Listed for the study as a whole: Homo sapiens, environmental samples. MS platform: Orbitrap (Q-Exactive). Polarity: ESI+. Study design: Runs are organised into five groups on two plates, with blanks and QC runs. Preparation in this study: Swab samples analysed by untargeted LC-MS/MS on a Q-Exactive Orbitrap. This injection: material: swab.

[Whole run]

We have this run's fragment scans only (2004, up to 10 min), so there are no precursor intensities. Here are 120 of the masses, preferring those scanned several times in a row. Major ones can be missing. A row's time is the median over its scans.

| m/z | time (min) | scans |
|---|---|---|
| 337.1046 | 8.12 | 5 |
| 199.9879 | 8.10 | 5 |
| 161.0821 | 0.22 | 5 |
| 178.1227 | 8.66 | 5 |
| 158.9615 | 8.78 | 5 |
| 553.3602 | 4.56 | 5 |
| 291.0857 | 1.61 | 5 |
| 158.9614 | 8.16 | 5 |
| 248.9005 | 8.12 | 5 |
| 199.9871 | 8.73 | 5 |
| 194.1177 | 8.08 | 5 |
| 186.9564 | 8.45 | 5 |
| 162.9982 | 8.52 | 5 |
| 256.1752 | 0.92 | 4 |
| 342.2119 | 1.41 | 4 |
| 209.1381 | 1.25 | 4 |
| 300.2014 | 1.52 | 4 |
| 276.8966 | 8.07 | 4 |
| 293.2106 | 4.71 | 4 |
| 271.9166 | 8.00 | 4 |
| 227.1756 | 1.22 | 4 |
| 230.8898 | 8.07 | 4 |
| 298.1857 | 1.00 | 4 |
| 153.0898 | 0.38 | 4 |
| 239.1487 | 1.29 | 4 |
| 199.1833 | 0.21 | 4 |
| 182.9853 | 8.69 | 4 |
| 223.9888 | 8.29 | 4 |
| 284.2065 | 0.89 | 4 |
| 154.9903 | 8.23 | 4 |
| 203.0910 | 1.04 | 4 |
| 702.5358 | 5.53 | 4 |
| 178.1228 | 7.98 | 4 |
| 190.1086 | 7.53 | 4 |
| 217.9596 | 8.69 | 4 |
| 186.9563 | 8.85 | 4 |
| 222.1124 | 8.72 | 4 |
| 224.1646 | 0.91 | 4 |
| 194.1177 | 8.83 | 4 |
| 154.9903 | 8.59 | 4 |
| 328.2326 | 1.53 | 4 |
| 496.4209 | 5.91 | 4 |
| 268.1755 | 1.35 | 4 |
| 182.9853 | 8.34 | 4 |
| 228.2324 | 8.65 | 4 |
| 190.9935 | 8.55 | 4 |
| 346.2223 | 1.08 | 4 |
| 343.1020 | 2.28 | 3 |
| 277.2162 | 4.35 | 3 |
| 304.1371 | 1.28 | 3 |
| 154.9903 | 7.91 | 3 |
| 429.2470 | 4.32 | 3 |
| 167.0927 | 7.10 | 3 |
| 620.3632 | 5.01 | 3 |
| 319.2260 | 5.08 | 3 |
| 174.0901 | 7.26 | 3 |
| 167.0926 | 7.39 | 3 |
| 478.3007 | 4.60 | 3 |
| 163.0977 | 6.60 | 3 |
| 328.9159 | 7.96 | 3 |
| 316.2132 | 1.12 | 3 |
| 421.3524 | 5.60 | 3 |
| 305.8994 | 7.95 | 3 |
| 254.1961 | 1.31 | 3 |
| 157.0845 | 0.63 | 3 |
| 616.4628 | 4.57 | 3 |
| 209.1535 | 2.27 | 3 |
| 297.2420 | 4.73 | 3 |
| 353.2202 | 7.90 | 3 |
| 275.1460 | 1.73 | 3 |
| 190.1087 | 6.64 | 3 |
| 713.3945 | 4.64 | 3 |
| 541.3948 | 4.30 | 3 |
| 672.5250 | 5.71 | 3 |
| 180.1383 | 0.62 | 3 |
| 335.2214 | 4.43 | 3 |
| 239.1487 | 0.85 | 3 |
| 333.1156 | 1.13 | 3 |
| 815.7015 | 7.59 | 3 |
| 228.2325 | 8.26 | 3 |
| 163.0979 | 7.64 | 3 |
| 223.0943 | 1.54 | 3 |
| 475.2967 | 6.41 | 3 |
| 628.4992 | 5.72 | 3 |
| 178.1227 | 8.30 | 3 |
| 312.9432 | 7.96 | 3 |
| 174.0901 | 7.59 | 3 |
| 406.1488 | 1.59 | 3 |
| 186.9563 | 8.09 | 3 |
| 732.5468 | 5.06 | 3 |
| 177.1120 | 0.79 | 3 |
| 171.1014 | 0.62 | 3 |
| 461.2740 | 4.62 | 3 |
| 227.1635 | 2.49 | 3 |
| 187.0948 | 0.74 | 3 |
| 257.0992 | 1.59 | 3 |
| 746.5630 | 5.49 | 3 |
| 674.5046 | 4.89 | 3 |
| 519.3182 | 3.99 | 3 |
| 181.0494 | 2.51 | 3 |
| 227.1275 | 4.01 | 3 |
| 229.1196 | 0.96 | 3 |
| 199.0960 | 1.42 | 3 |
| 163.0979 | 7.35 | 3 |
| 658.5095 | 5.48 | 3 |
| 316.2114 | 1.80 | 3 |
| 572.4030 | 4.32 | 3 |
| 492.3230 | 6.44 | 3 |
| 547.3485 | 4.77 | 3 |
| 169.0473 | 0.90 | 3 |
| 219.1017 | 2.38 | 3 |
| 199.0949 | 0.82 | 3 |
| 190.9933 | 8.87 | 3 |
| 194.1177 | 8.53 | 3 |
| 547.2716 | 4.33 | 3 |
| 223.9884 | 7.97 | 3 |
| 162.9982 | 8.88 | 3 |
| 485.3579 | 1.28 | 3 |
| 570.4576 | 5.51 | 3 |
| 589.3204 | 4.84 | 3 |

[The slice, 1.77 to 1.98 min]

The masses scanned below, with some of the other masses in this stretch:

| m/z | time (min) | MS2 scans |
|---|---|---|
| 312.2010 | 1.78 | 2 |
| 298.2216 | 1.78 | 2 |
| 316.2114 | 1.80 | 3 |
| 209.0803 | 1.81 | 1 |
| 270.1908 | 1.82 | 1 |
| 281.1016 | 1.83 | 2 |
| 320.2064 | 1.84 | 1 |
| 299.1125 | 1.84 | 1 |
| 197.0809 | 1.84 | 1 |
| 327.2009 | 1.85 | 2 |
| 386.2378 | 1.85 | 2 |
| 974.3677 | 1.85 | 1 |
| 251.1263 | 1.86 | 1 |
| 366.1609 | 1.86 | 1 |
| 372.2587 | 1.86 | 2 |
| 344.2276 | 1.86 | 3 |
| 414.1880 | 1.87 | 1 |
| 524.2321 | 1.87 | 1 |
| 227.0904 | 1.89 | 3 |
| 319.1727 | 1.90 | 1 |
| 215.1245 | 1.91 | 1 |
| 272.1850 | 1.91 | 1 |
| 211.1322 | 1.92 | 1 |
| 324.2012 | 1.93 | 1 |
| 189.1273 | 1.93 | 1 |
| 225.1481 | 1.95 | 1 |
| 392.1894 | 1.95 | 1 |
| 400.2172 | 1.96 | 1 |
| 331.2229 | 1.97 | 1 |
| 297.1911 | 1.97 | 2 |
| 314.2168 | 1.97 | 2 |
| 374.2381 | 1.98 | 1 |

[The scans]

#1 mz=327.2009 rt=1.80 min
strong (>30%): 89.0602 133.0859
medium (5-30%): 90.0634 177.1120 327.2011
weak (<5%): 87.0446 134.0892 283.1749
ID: Composition C14H31O8+; not identified further. Likely class: Organooxygen compounds.
Annotated peaks: 89.0602 C4H9O2+; 327.2011 precursor

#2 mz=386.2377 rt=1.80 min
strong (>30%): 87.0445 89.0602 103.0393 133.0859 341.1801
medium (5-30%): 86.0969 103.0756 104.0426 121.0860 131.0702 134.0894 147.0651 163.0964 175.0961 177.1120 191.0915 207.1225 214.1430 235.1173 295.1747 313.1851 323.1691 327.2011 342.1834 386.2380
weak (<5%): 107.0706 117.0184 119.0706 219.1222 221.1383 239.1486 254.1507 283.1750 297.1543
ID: Likely formula C16H32O9 ([M+NH4]+, ion C16H36NO9+).
Candidates for C16H32O9 [M+NH4]+, with the chance of each: CCOC(=O)COCCOCCOCCOCCOCCOCCO, p=0.14; not listed, p=0.86
Annotated peaks: 87.0445 C4H7O2+; 89.0602 C4H9O2+; 103.0393 C4H7O3+; 103.0756 C5H11O2+; 107.0706 C4H11O3+; 117.0184 C4H5O4+; 121.0860 C5H13O3+; 131.0702 C6H11O3+; 147.0651 C6H11O4+; 163.0964 C7H15O4+; 175.0961 C8H15O4+; 191.0915 C8H15O5+; 207.1225 C9H19O5+; 239.1486 C10H23O6+; 295.1747 C13H27O7+ loss of C3H9NO2; 313.1851 C13H29O8+ loss of C3H7NO; 323.1691 C14H27O8+; 327.2011 C14H31O8+ loss of C2H5NO; 341.1801 C14H29O9+ loss of C2H7N; 386.2380 precursor

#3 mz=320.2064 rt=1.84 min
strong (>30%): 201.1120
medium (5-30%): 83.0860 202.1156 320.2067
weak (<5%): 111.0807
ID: Best ion formula, uncertain: C15H30NO6+. Another ion of the same compound would help confirm this.
Annotated peaks: 83.0860 C6H11+; 201.1120 C10H17O4+; 320.2067 precursor

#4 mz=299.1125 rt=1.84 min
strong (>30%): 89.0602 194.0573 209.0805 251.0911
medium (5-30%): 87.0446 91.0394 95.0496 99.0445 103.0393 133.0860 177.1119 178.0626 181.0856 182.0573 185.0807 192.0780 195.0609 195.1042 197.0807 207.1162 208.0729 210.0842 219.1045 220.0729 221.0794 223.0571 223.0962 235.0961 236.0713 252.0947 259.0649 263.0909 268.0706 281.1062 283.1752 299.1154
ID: Likely formula C14H18O7 ([M+H]+, ion C14H19O7+).
Annotated peaks: 87.0446 C4H7O2+; 89.0602 C4H9O2+; 91.0394 C3H7O3+; 95.0496 C6H7O+; 99.0445 C5H7O2+; 103.0393 C4H7O3+; 181.0856 C10H13O3+; 182.0573 C9H10O4+•; 185.0807 C9H13O4+; 192.0780 C11H12O3+•; 194.0573 C10H10O4+•; 197.0807 C10H13O4+; 208.0729 C11H12O4+•; 209.0805 C11H13O4+ loss of C3H6O3; 220.0729 C12H12O4+•; 223.0962 C12H15O4+ loss of C2H4O3; 235.0961 C13H15O4+ loss of CH2O2 + H2O; 251.0911 C13H15O5+ loss of CH4O2; 263.0909 C14H15O5+ loss of 2 H2O; 299.1154 precursor

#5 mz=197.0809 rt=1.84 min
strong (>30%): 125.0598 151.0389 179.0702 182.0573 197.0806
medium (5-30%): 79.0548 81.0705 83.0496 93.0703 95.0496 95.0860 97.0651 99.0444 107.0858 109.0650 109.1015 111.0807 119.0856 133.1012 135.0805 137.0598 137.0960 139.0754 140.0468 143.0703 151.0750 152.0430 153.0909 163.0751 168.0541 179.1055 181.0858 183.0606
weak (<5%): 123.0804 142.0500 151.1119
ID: Composition C10H13O4+; not identified further.
Annotated peaks: 79.0548 C6H7+; 81.0705 C6H9+; 83.0496 C5H7O+; 93.0703 C7H9+; 95.0496 C6H7O+; 95.0860 C7H11+; 97.0651 C6H9O+; 99.0444 C5H7O2+ loss of C5H6O2; 107.0858 C8H11+ loss of C2H2O4; 109.0650 C7H9O+ loss of C3H4O3; 109.1015 C8H13+ loss of C2O4; 111.0807 C7H11O+ loss of C3H2O3; 119.0856 C9H11+ loss of CH2O4; 123.0804 C8H11O+ loss of C2H2O3; 125.0598 C7H9O2+ loss of C3H4O2; 135.0805 C9H11O+ loss of CH2O3; 137.0598 C8H9O2+ loss of C2H4O2; 139.0754 C8H11O2+ loss of C2H2O2; 143.0703 C7H11O3+ loss of C3H2O; 151.0389 C8H7O3+ loss of C2H6O; 151.0750 C9H11O2+ loss of CH2O2; 153.0909 C9H13O2+ loss of CO2; 179.0702 C10H11O3+ loss of H2O; 182.0573 C9H10O4+•; 197.0806 precursor

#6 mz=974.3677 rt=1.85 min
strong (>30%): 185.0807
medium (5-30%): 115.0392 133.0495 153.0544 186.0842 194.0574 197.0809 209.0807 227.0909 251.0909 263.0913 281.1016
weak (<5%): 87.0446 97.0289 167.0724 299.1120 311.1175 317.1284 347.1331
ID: Best ion formula, uncertain: C40H64NO26+.
Annotated peaks: 97.0289 C5H5O2+; 115.0392 C5H7O3+; 133.0495 C5H9O4+; 153.0544 C8H9O3+; 185.0807 C9H13O4+; 197.0809 C10H13O4+; 209.0807 C11H13O4+; 227.0909 C11H15O5+; 251.0909 C13H15O5+; 263.0913 C14H15O5+; 281.1016 C14H17O6+; 299.1120 C14H19O7+

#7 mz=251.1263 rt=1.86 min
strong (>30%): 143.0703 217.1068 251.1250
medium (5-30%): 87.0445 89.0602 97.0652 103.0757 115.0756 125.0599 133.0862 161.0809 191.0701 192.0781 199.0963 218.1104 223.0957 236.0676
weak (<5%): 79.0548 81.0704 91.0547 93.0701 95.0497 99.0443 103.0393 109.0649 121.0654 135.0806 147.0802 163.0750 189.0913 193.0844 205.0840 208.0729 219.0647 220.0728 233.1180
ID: Best ion formula, uncertain: C12H20NaO4+.
Annotated peaks: 79.0548 C6H7+; 81.0704 C6H9+; 87.0445 C4H7O2+; 89.0602 C4H9O2+; 91.0547 C7H7+; 97.0652 C6H9O+; 103.0393 C4H7O3+; 103.0757 C5H11O2+; 115.0756 C6H11O2+; 125.0599 C7H9O2+; 135.0806 C9H11O+; 143.0703 C7H11O3+; 161.0809 C7H13O4+ loss of C5H7Na; 199.0963 C10H15O4+ loss of C2H5Na; 251.1250 precursor

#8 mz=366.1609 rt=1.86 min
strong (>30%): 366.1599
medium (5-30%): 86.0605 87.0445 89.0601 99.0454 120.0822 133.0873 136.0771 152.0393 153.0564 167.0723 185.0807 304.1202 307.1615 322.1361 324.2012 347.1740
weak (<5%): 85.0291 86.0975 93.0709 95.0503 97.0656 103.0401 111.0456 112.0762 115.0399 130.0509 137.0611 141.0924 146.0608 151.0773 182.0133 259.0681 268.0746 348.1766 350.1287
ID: By mass alone: 115.0399 C5H7O3+, 112.0762 C6H10NO+, 97.0656 C6H9O+, 93.0709 C7H9+, 89.0601 C4H9O2+, 87.0445 C4H7O2+, 86.0605 C4H8NO+, 85.0291 C4H5O2+.

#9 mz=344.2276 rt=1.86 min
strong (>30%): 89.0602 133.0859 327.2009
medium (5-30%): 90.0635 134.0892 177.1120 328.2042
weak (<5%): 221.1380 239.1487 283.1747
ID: heptaethylene glycol, OCCOCCOCCOCCOCCOCCOCCO; C14H30O8, [M+NH4]+. No standard was run. Likely class: Organooxygen compounds.
Candidates for C14H30O8 [M+NH4]+, with the chance of each: heptaethylene glycol, OCCOCCOCCOCCOCCOCCOCCO, p=0.96; not listed, p=0.04
Annotated peaks: 89.0602 C4H9O2+ (piece *CCOCCO); 327.2009 C14H31O8+ loss of NH3

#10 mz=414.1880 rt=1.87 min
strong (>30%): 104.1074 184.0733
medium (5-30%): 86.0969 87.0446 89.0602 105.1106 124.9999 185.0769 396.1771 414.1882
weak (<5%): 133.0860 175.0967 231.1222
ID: A weak lead: LPC 8:1;O2, C16H32NO9P, [M+H]+.
Annotated peaks: 86.0969 C5H12N+; 87.0446 C4H7O2+; 89.0602 C4H9O2+; 104.1074 C5H14NO+; 124.9999 C2H6O4P+; 184.0733 C5H15NO4P+; 396.1771 C16H31NO8P+ loss of H2O; 414.1882 precursor

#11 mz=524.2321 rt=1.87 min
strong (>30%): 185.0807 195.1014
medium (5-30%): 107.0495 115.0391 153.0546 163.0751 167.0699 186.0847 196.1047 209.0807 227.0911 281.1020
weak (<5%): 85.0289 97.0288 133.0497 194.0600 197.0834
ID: Likely formula C22H34O13 ([M+NH4]+, ion C22H38NO13+).
Annotated peaks: 85.0289 C4H5O2+; 97.0288 C5H5O2+; 107.0495 C7H7O+; 115.0391 C5H7O3+; 133.0497 C5H9O4+; 153.0546 C8H9O3+; 163.0751 C10H11O2+; 167.0699 C9H11O3+; 185.0807 C9H13O4+; 195.1014 C11H15O3+; 209.0807 C11H13O4+; 227.0911 C11H15O5+; 281.1020 C14H17O6+

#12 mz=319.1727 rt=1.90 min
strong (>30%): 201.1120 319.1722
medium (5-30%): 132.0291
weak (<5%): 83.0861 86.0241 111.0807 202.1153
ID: Likely formula C13H28O7 ([M+Na]+, ion C13H28NaO7+). Likely class: Organooxygen compounds. Another ion of the same compound would help confirm this.
Annotated peaks: 83.0861 C6H11+; 201.1120 C10H17O4+; 319.1722 precursor

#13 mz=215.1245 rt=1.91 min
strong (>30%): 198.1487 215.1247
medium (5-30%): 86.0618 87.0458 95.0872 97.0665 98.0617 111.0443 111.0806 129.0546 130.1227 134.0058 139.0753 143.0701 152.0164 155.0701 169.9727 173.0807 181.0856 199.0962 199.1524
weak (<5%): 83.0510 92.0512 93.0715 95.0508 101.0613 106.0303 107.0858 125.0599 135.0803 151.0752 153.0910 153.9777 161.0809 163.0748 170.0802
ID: Best ion formula, uncertain: C9H20NaO4+. Another ion of the same compound would help confirm this. Much of the strong signal is not assigned to this ion.

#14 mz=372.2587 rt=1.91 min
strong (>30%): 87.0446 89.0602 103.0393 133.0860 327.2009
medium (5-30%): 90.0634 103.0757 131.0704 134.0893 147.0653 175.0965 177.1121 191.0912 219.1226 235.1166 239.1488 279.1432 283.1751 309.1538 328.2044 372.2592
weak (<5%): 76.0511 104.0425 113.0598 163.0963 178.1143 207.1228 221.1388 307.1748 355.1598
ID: Likely formula C16H34O8 ([M+NH4]+, ion C16H38NO8+).
Candidates for C16H34O8 [M+NH4]+, with the chance of each: CCOCCOCCOCCOCCOCCOCCOCCO, p=0.13; not listed, p=0.87
Annotated peaks: 87.0446 C4H7O2+; 89.0602 C4H9O2+; 103.0393 C4H7O3+; 103.0757 C5H11O2+; 131.0704 C6H11O3+; 147.0653 C6H11O4+; 175.0965 C8H15O4+; 191.0912 C8H15O5+; 239.1488 C10H23O6+; 283.1751 C12H27O7+ loss of C4H11NO; 327.2009 C14H31O8+ loss of C2H7N; 372.2592 precursor

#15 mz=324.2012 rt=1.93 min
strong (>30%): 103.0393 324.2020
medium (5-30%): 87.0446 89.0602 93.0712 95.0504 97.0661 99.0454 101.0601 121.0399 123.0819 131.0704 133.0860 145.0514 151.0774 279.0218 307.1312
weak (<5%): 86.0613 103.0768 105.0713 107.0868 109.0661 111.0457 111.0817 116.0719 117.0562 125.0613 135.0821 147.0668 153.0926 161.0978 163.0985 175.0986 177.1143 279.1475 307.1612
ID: Best ion formula, uncertain: C14H30NO7+. Another ion of the same compound would help confirm this.

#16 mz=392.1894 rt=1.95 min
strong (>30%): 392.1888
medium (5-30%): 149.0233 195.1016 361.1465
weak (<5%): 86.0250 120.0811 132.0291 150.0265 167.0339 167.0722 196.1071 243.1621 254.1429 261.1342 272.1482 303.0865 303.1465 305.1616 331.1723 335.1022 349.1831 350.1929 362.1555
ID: Precursor loses CH5N to 361.1465, HNCO to 349.1831. By mass alone: 120.0811 C8H10N+. Candidate ion formulas, none certain: C21H30NO4S+ 0.30.

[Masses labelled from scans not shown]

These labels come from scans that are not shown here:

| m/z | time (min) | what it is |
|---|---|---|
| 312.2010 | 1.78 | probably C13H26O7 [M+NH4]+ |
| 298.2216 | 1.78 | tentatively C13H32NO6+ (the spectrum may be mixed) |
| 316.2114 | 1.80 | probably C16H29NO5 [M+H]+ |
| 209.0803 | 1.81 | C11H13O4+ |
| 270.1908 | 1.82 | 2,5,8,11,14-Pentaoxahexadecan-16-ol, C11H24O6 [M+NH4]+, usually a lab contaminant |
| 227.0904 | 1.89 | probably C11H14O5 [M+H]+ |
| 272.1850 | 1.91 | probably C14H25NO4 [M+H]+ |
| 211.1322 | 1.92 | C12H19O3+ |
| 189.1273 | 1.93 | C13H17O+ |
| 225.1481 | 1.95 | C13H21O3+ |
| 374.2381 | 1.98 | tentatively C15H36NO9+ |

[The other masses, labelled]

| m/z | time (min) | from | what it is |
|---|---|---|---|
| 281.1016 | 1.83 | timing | probably [M+H-H2O]+ of the molecule that gives 299.1125 (C14H18O7) |
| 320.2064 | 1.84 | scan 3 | tentatively C15H30NO6+ |
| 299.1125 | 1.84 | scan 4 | probably C14H18O7 [M+H]+ |
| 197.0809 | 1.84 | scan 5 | C10H13O4+ |
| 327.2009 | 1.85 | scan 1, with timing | probably [M+H]+ of the molecule that gives 344.2276 (heptaethylene glycol), usually a lab contaminant |
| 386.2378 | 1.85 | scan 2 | probably C16H32O9 [M+NH4]+, in a PEG-type series, so probably a contaminant |
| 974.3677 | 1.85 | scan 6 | tentatively C40H64NO26+ |
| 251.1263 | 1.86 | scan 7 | tentatively C12H20NaO4+ |
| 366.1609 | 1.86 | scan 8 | unknown |
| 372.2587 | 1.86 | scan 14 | probably C16H34O8 [M+NH4]+, in a PEG-type series, so probably a contaminant |
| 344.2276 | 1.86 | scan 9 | heptaethylene glycol, C14H30O8 [M+NH4]+, usually a lab contaminant |
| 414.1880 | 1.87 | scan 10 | tentatively LPC 8:1;O2, C16H32NO9P [M+H]+ |
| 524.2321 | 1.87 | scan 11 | probably C22H34O13 [M+NH4]+ |
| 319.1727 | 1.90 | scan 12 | probably C13H28O7 [M+Na]+ |
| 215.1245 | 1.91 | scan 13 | tentatively C9H20NaO4+ (the spectrum may be mixed) |
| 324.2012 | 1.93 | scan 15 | tentatively C14H30NO7+ |
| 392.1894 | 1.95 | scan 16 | unknown |
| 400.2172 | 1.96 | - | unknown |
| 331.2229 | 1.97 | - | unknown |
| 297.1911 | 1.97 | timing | probably [M+H]+ of the molecule that gives 319.1727 (C13H28O7) |
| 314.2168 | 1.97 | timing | probably [M+NH4]+ of the molecule that gives 319.1727 (C13H28O7) |

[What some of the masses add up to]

- At 1.84 min, 2 masses probably come from one molecule, C14H18O7: 299.1125 [M+H]+ and 281.1016 [M+H-H2O]+.
- At 1.86 min, 2 masses probably come from one molecule, heptaethylene glycol (C14H30O8), usually a lab contaminant: 344.2276 [M+NH4]+ and 327.2009 [M+H]+.
- At 1.90 min, 3 masses probably come from one molecule, C13H28O7: 319.1727 [M+Na]+, 297.1911 [M+H]+ and 314.2168 [M+NH4]+.